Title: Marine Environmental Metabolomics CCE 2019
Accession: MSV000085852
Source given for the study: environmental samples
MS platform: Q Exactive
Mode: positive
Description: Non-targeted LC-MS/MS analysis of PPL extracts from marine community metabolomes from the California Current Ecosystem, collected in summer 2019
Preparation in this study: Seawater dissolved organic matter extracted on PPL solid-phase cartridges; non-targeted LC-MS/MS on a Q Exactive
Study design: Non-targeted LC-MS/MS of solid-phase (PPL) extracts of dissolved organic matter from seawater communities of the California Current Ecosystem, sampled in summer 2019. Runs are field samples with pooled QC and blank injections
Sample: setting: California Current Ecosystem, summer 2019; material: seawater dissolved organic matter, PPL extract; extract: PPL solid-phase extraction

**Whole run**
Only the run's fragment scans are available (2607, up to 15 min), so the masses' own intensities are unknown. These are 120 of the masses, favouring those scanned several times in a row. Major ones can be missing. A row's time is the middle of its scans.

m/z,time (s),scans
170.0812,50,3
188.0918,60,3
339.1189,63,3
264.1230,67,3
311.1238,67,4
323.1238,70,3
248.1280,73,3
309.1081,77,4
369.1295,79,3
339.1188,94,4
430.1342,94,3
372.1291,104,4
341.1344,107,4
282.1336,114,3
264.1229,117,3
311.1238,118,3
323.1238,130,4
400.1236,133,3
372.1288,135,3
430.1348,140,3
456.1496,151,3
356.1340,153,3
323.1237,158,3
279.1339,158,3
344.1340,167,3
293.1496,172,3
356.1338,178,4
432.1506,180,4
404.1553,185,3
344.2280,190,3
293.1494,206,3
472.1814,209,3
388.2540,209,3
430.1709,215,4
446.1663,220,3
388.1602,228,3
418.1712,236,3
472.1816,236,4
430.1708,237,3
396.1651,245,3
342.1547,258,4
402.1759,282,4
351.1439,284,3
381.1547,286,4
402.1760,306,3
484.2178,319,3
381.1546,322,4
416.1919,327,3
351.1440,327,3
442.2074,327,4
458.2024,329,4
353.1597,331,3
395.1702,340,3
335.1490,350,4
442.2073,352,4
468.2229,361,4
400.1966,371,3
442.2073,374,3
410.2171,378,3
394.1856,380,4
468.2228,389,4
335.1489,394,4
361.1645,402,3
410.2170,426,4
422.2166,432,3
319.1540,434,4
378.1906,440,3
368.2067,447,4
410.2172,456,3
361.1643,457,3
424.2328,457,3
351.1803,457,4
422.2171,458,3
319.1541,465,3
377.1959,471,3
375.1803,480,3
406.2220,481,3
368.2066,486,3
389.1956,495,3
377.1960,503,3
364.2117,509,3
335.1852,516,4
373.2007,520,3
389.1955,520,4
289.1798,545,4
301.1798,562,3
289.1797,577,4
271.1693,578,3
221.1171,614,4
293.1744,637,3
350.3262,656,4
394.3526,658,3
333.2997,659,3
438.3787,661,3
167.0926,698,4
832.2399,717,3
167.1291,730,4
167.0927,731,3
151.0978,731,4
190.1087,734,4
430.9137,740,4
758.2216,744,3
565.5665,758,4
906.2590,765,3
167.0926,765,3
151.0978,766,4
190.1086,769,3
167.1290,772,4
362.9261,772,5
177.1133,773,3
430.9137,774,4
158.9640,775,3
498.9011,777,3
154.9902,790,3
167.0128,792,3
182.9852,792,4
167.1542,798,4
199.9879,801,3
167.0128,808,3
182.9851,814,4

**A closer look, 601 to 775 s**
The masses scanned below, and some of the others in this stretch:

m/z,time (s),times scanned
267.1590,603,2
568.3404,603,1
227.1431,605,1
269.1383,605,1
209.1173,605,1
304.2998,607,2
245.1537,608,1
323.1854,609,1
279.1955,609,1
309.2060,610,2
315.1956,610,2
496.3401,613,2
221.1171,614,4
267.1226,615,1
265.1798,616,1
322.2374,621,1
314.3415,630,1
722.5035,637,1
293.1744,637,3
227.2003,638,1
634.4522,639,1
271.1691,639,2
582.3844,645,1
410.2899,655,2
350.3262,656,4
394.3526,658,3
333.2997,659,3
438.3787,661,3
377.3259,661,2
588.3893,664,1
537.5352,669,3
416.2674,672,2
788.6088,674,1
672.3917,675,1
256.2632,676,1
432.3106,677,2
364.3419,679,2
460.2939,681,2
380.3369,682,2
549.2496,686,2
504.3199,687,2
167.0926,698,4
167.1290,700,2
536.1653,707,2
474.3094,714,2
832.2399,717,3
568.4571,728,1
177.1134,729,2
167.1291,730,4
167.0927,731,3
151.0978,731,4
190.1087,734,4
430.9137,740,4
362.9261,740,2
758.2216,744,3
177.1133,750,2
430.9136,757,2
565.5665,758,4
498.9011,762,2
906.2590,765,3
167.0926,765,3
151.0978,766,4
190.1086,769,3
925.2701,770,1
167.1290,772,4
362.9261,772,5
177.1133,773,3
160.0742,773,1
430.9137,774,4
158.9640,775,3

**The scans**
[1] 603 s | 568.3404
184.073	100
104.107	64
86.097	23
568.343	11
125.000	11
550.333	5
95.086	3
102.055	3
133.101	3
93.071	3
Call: [M+H]+ of LPC 22:6, C30H50NO7P (rule-based lipid annotation).
Fragment ions: m/z 86.097 C5H12N+; m/z 104.107 C5H14NO+; m/z 125.000 C2H6O4P+; m/z 184.073 C5H15NO4P+; m/z 568.343 precursor

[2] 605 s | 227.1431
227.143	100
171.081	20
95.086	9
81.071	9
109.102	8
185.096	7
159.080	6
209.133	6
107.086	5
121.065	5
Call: The ion is C16H19O+. Estimated probability 1.00.
Fragment ions: m/z 81.071 C6H9+; m/z 95.086 C7H11+; m/z 107.086 C8H11+; m/z 109.102 C8H13+; m/z 121.065 C8H9O+; m/z 159.080 C11H11O+ (C5H8 lost); m/z 171.081 C12H11O+ (C4H8 lost); m/z 185.096 C13H13O+ (C3H6 lost); m/z 209.133 C16H17+ (H2O lost); m/z 227.143 precursor

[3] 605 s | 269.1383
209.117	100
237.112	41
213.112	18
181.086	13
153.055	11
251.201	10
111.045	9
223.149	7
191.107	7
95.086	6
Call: C14H21O5+; most likely C14H20O5 as [M+H]+. No structure assigned. Estimated probability 0.93.
Fragment ions: m/z 95.086 C7H11+; m/z 111.045 C6H7O2+; m/z 153.055 C8H9O3+; m/z 181.086 C10H13O3+ (C4H8O2 lost); m/z 191.107 C12H15O2+ (C2H6O3 lost); m/z 209.117 C12H17O3+ (C2H4O2 lost); m/z 213.112 C11H17O4+ (C3H4O lost); m/z 237.112 C13H17O4+ (CH4O lost)

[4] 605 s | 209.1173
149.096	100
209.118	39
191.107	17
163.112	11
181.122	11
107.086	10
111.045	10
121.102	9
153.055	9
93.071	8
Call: The ion is C12H17O3+. Estimated probability 1.00.
Fragment ions: m/z 93.071 C7H9+; m/z 107.086 C8H11+; m/z 111.045 C6H7O2+ (C6H10O lost); m/z 121.102 C9H13+ (C3H4O3 lost); m/z 149.096 C10H13O+ (C2H4O2 lost); m/z 153.055 C8H9O3+ (C4H8 lost); m/z 163.112 C11H15O+ (CH2O2 lost); m/z 181.122 C11H17O2+ (CO lost); m/z 191.107 C12H15O2+ (H2O lost); m/z 209.118 precursor

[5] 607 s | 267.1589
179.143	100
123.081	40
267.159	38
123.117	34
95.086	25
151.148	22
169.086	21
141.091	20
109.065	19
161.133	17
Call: The ion is C15H23O4+. Estimated probability 1.00.
Fragment ions: m/z 95.086 C7H11+; m/z 109.065 C7H9O+; m/z 123.081 C8H11O+; m/z 123.117 C9H15+; m/z 141.091 C8H13O2+; m/z 151.148 C11H19+; m/z 161.133 C12H17+; m/z 169.086 C9H13O3+ (C6H10O lost); m/z 179.143 C12H19O+ (C3H4O3 lost); m/z 267.159 precursor

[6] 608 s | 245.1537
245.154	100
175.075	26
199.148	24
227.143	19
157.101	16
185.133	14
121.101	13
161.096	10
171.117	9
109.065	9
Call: The ion is C16H21O2+. Estimated probability 1.00.
Fragment ions: m/z 109.065 C7H9O+; m/z 121.101 C9H13+; m/z 161.096 C11H13O+ (C5H8O lost); m/z 171.117 C13H15+ (C3H6O2 lost); m/z 175.075 C11H11O2+ (C5H10 lost); m/z 185.133 C14H17+ (C2H4O2 lost); m/z 199.148 C15H19+ (CH2O2 lost); m/z 227.143 C16H19O+ (H2O lost); m/z 245.154 precursor

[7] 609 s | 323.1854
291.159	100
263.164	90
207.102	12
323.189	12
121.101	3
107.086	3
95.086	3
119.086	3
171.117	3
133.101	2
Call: C18H27O5+; most likely C18H26O5 as [M+H]+. No structure assigned. Estimated probability 0.96.
Fragment ions: m/z 207.102 C12H15O3+; m/z 263.164 C16H23O3+ (C2H4O2 lost); m/z 291.159 C17H23O4+ (CH4O lost); m/z 323.189 precursor

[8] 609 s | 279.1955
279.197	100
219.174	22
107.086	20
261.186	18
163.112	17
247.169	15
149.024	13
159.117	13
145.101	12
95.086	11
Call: C17H27O3+; most likely C17H26O3 as [M+H]+. No structure assigned. Estimated probability 0.86.
Fragment ions: m/z 95.086 C7H11+; m/z 107.086 C8H11+; m/z 159.117 C12H15+; m/z 163.112 C11H15O+; m/z 219.174 C15H23O+ (C2H4O2 lost); m/z 247.169 C16H23O2+ (CH4O lost); m/z 261.186 C17H25O2+ (H2O lost); m/z 279.197 precursor

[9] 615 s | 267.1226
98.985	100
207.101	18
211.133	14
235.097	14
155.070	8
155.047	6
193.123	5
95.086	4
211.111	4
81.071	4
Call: Tentative composition C14H19O5+. Much of the strong signal is not assigned to this ion.

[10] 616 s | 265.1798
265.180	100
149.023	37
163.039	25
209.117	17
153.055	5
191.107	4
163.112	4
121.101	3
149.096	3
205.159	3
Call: The ion is C16H25O3+.

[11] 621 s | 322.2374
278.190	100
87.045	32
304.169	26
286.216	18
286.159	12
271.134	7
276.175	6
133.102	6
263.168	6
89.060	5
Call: C19H32NO3+; most likely C19H28O3 as [M+NH4]+. No structure assigned.

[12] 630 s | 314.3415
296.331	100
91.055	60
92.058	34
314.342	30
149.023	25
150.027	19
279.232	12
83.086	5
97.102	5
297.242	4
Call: Likely the lipid SPB 20:0;O (C20H43NO, [M+H]+).

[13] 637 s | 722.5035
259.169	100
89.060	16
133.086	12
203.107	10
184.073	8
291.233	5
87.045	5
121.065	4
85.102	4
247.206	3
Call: Tentatively CCCCCCCCCc1ccc(OCCOCCOCCOCCOCCOCCOCCOCCOCCOCCOCCO)cc1 or a related isomer (C37H68O12, [M+NH4]+). This scan alone may not settle the call. Estimated probability 0.51.
Possible structures for C37H68O12 [M+NH4]+ (probability): CCCCCCCCCc1ccc(OCCOCCOCCOCCOCCOCCOCCOCCOCCOCCOCCO)cc1, p=0.30; CCCCCCC(C)(C)c1ccc(OCCOCCOCCOCCOCCOCCOCCOCCOCCOCCOCCO)cc1, p=0.09; CCC(C)CCC(CC)c1ccc(OCCOCCOCCOCCOCCOCCOCCOCCOCCOCCOCCO)cc1, p=0.05; not listed, p=0.56
Fragment ions: m/z 87.045 C4H7O2+; m/z 89.060 C4H9O2+; m/z 121.065 C8H9O+; m/z 133.086 C6H13O3+; m/z 203.107 C13H15O2+; m/z 259.169 C17H23O2+; m/z 291.233 C19H31O2+

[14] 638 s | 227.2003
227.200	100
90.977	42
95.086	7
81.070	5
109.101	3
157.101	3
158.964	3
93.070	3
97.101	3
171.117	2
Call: Tentative composition C14H27O2+.

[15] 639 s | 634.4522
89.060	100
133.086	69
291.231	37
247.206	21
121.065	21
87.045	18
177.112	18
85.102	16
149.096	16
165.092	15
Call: [M+NH4]+ of C33H60O10; best candidate, uncertain: Nonoxynol-9, CCCCCCCCCc1ccc(OCCOCCOCCOCCOCCOCCOCCOCCOCCO)cc1. Estimated probability 0.52.
Possible structures for C33H60O10 [M+NH4]+ (probability): Nonoxynol-9, CCCCCCCCCc1ccc(OCCOCCOCCOCCOCCOCCOCCOCCOCCO)cc1, p=0.52; CCCCCCC(C)(C)c1ccc(OCCOCCOCCOCCOCCOCCOCCOCCOCCO)cc1, p=0.08; CCC(C)CC(C)(CC)c1ccc(OCCOCCOCCOCCOCCOCCOCCOCCOCCO)cc1, p=0.06; CCC(C)CCC(CC)c1ccc(OCCOCCOCCOCCOCCOCCOCCOCCOCCO)cc1, p=0.06; not listed, p=0.28
Fragment ions: m/z 85.102 C6H13+; m/z 87.045 C4H7O2+; m/z 89.060 C4H9O2+; m/z 121.065 C8H9O+; m/z 133.086 C6H13O3+; m/z 149.096 C10H13O+; m/z 165.092 C10H13O2+; m/z 177.112 C8H17O4+; m/z 247.206 C17H27O+

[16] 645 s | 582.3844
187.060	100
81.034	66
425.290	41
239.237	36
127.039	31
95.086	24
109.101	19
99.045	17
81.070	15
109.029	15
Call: Tentatively CCCCCCCCCCCCCCCC(=O)OC1C(O)C(COC(C)=O)OC(OCC(O)C(O)CO)C1O or a related isomer (C28H52O11, [M+NH4]+). Estimated probability 0.51. Class: Saccharolipids.
Fragment ions: m/z 81.034 C5H5O+; m/z 81.070 C6H9+; m/z 95.086 C7H11+; m/z 99.045 C5H7O2+; m/z 109.029 C6H5O2+; m/z 109.101 C8H13+; m/z 127.039 C6H7O3+; m/z 187.060 C8H11O5+; m/z 239.237 C16H31O+

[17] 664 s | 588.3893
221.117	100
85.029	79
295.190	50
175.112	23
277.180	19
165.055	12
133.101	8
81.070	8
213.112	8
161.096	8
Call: Ranked ion formulas (unconfirmed): C34H54NO7+, score 0.85. Under C34H54NO7+: fragments: 295.190 C17H27O4+, 277.180 C17H25O3+, 221.117 C13H17O3+, 213.112 C11H17O4+, 175.112 C12H15O+, 165.055 C9H9O3+, 161.096 C11H13O+, 133.101 C10H13+, 85.029 C4H5O2+, 81.070 C6H9+.

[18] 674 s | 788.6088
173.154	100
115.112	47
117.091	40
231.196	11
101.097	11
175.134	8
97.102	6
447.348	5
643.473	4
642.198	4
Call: C40H86NO13+; most likely C40H82O13 as [M+NH4]+. No structure assigned. Estimated probability 0.88. Class: Organooxygen compounds.
Possible structures for C40H82O13 [M+NH4]+ (probability): CCCCOCC(C)OCC(C)OCC(C)OCC(C)OCC(C)OCC(C)OCC(C)OCC(C)OCC(C)OCC(C)OCC(C)OCC(C)O, p=0.49; CCCCOC(C)COC(C)COC(C)COC(C)COC(C)COC(C)COC(C)COC(C)COC(C)COC(C)COC(C)COC(C)CO, p=0.15; not listed, p=0.36
Fragment ions: m/z 97.102 C7H13+; m/z 101.097 C6H13O+; m/z 115.112 C7H15O+; m/z 117.091 C6H13O2+; m/z 173.154 C10H21O2+; m/z 175.134 C9H19O3+; m/z 231.196 C13H27O3+

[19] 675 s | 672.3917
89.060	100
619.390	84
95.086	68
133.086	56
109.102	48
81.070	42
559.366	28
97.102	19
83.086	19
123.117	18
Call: By mass alone: 133.086 C6H13O3+, 123.117 C9H15+, 109.102 C8H13+, 97.102 C7H13+, 95.086 C7H11+, 89.060 C4H9O2+, 83.086 C6H11+, 81.070 C6H9+. Possible markers: 133.086 (polyethylene glycol unit), 89.060 (polyethylene glycol unit).

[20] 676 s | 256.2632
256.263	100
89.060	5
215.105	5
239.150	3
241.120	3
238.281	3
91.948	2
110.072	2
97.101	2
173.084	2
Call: Tentative composition C16H34NO+.

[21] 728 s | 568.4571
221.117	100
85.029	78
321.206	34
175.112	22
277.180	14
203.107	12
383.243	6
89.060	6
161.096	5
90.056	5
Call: C33H62NO6+; most likely C33H58O6 as [M+NH4]+. No structure assigned. Estimated probability 0.86.
Fragment ions: m/z 85.029 C4H5O2+; m/z 161.096 C11H13O+; m/z 175.112 C12H15O+; m/z 203.107 C13H15O2+; m/z 221.117 C13H17O3+; m/z 277.180 C17H25O3+; m/z 383.243 C21H35O6+

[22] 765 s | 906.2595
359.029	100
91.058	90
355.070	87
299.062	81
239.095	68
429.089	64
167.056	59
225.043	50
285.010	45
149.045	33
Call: Reads as siloxane background ion. Estimated probability 0.95.

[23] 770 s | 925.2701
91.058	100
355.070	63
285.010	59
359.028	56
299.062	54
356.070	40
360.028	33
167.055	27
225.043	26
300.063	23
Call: Reads as siloxane background ion. Estimated probability 0.95.

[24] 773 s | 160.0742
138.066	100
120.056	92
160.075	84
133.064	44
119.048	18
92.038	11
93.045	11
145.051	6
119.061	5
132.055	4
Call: Losses from the precursor: HCN to 133.064. By mass alone: 145.051 C7H5N4+, 120.056 C6H6N3+, 119.061 C7H7N2+, 93.045 C5H5N2+.

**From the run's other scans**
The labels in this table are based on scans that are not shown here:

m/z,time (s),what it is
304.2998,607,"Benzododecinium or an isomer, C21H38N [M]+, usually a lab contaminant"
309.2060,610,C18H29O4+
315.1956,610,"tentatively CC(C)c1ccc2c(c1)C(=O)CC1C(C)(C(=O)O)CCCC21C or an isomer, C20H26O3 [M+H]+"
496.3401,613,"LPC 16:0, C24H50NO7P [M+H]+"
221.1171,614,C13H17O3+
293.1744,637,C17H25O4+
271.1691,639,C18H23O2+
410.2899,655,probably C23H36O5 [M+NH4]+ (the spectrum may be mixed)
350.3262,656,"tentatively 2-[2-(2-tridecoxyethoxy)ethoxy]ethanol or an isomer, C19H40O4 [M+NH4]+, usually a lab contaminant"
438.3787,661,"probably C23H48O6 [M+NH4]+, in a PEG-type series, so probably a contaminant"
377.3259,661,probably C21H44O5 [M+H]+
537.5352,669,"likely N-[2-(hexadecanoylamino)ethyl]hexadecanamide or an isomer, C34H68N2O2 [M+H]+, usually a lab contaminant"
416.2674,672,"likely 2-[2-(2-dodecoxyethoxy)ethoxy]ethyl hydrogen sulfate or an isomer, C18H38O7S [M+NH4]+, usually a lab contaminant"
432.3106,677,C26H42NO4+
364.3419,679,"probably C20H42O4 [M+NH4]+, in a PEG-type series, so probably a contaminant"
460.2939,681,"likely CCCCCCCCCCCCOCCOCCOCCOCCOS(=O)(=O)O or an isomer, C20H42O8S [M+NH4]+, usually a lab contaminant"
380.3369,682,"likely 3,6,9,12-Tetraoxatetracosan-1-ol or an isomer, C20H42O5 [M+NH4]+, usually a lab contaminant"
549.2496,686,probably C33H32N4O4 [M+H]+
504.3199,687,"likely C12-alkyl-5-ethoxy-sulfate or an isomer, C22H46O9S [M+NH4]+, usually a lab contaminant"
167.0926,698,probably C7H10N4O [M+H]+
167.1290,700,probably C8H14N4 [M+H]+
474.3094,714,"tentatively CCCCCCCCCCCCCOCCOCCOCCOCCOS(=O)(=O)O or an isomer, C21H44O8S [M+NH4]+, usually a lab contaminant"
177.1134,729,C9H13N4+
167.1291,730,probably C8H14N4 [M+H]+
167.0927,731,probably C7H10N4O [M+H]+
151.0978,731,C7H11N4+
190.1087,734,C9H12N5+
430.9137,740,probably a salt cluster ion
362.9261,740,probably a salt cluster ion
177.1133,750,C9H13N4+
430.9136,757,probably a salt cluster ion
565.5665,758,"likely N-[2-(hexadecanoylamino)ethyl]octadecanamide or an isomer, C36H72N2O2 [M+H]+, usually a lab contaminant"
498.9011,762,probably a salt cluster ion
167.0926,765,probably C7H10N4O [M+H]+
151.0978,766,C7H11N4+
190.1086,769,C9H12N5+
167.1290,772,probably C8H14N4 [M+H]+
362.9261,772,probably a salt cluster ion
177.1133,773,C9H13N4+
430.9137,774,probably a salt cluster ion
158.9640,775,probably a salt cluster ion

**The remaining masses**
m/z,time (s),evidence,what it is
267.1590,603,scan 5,C15H23O4+
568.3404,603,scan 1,"LPC 22:6, C30H50NO7P [M+H]+"
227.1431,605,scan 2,C16H19O+
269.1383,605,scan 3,probably C14H20O5 [M+H]+
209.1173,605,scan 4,C12H17O3+
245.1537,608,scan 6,C16H21O2+
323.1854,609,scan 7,probably C18H26O5 [M+H]+
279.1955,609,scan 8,probably C17H26O3 [M+H]+
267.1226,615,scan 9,tentatively C14H19O5+ (the spectrum may be mixed)
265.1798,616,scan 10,probably C16H25O3+
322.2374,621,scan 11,probably C19H28O3 [M+NH4]+
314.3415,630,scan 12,"likely SPB 20:0;O, C20H43NO [M+H]+"
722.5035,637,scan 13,"tentatively CCCCCCCCCc1ccc(OCCOCCOCCOCCOCCOCCOCCOCCOCCOCCOCCO)cc1 or an isomer, C37H68O12 [M+NH4]+, usually a lab contaminant"
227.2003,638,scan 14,tentatively C14H27O2+
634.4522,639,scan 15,"tentatively Nonoxynol-9, C33H60O10 [M+NH4]+, usually a lab contaminant"
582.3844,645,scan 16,"tentatively CCCCCCCCCCCCCCCC(=O)OC1C(O)C(COC(C)=O)OC(OCC(O)C(O)CO)C1O or an isomer, C28H52O11 [M+NH4]+"
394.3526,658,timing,probably [M+NH4]+ of the molecule that gives 377.3259 (C21H44O5)
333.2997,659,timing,"probably [M+H]+ of the molecule that gives 350.3262 (tentatively 2-[2-(2-tridecoxyethoxy)ethoxy]ethanol or an isomer), usually a lab contaminant"
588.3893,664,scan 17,unassigned
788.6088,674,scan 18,probably C40H82O13 [M+NH4]+
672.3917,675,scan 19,unassigned
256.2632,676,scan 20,tentatively C16H34NO+
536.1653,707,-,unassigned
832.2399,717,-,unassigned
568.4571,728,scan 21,probably C33H58O6 [M+NH4]+
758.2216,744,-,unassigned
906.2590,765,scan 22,probably a siloxane background ion
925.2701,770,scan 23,probably a siloxane background ion
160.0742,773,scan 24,unassigned

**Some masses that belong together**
- At 656 s, 2 masses probably come from one molecule, tentatively 2-[2-(2-tridecoxyethoxy)ethoxy]ethanol or an isomer (C19H40O4), usually a lab contaminant: 350.3262 [M+NH4]+ and 333.2997 [M+H]+.
- At 661 s, 2 masses probably come from one molecule, C21H44O5: 377.3259 [M+H]+ and 394.3526 [M+NH4]+.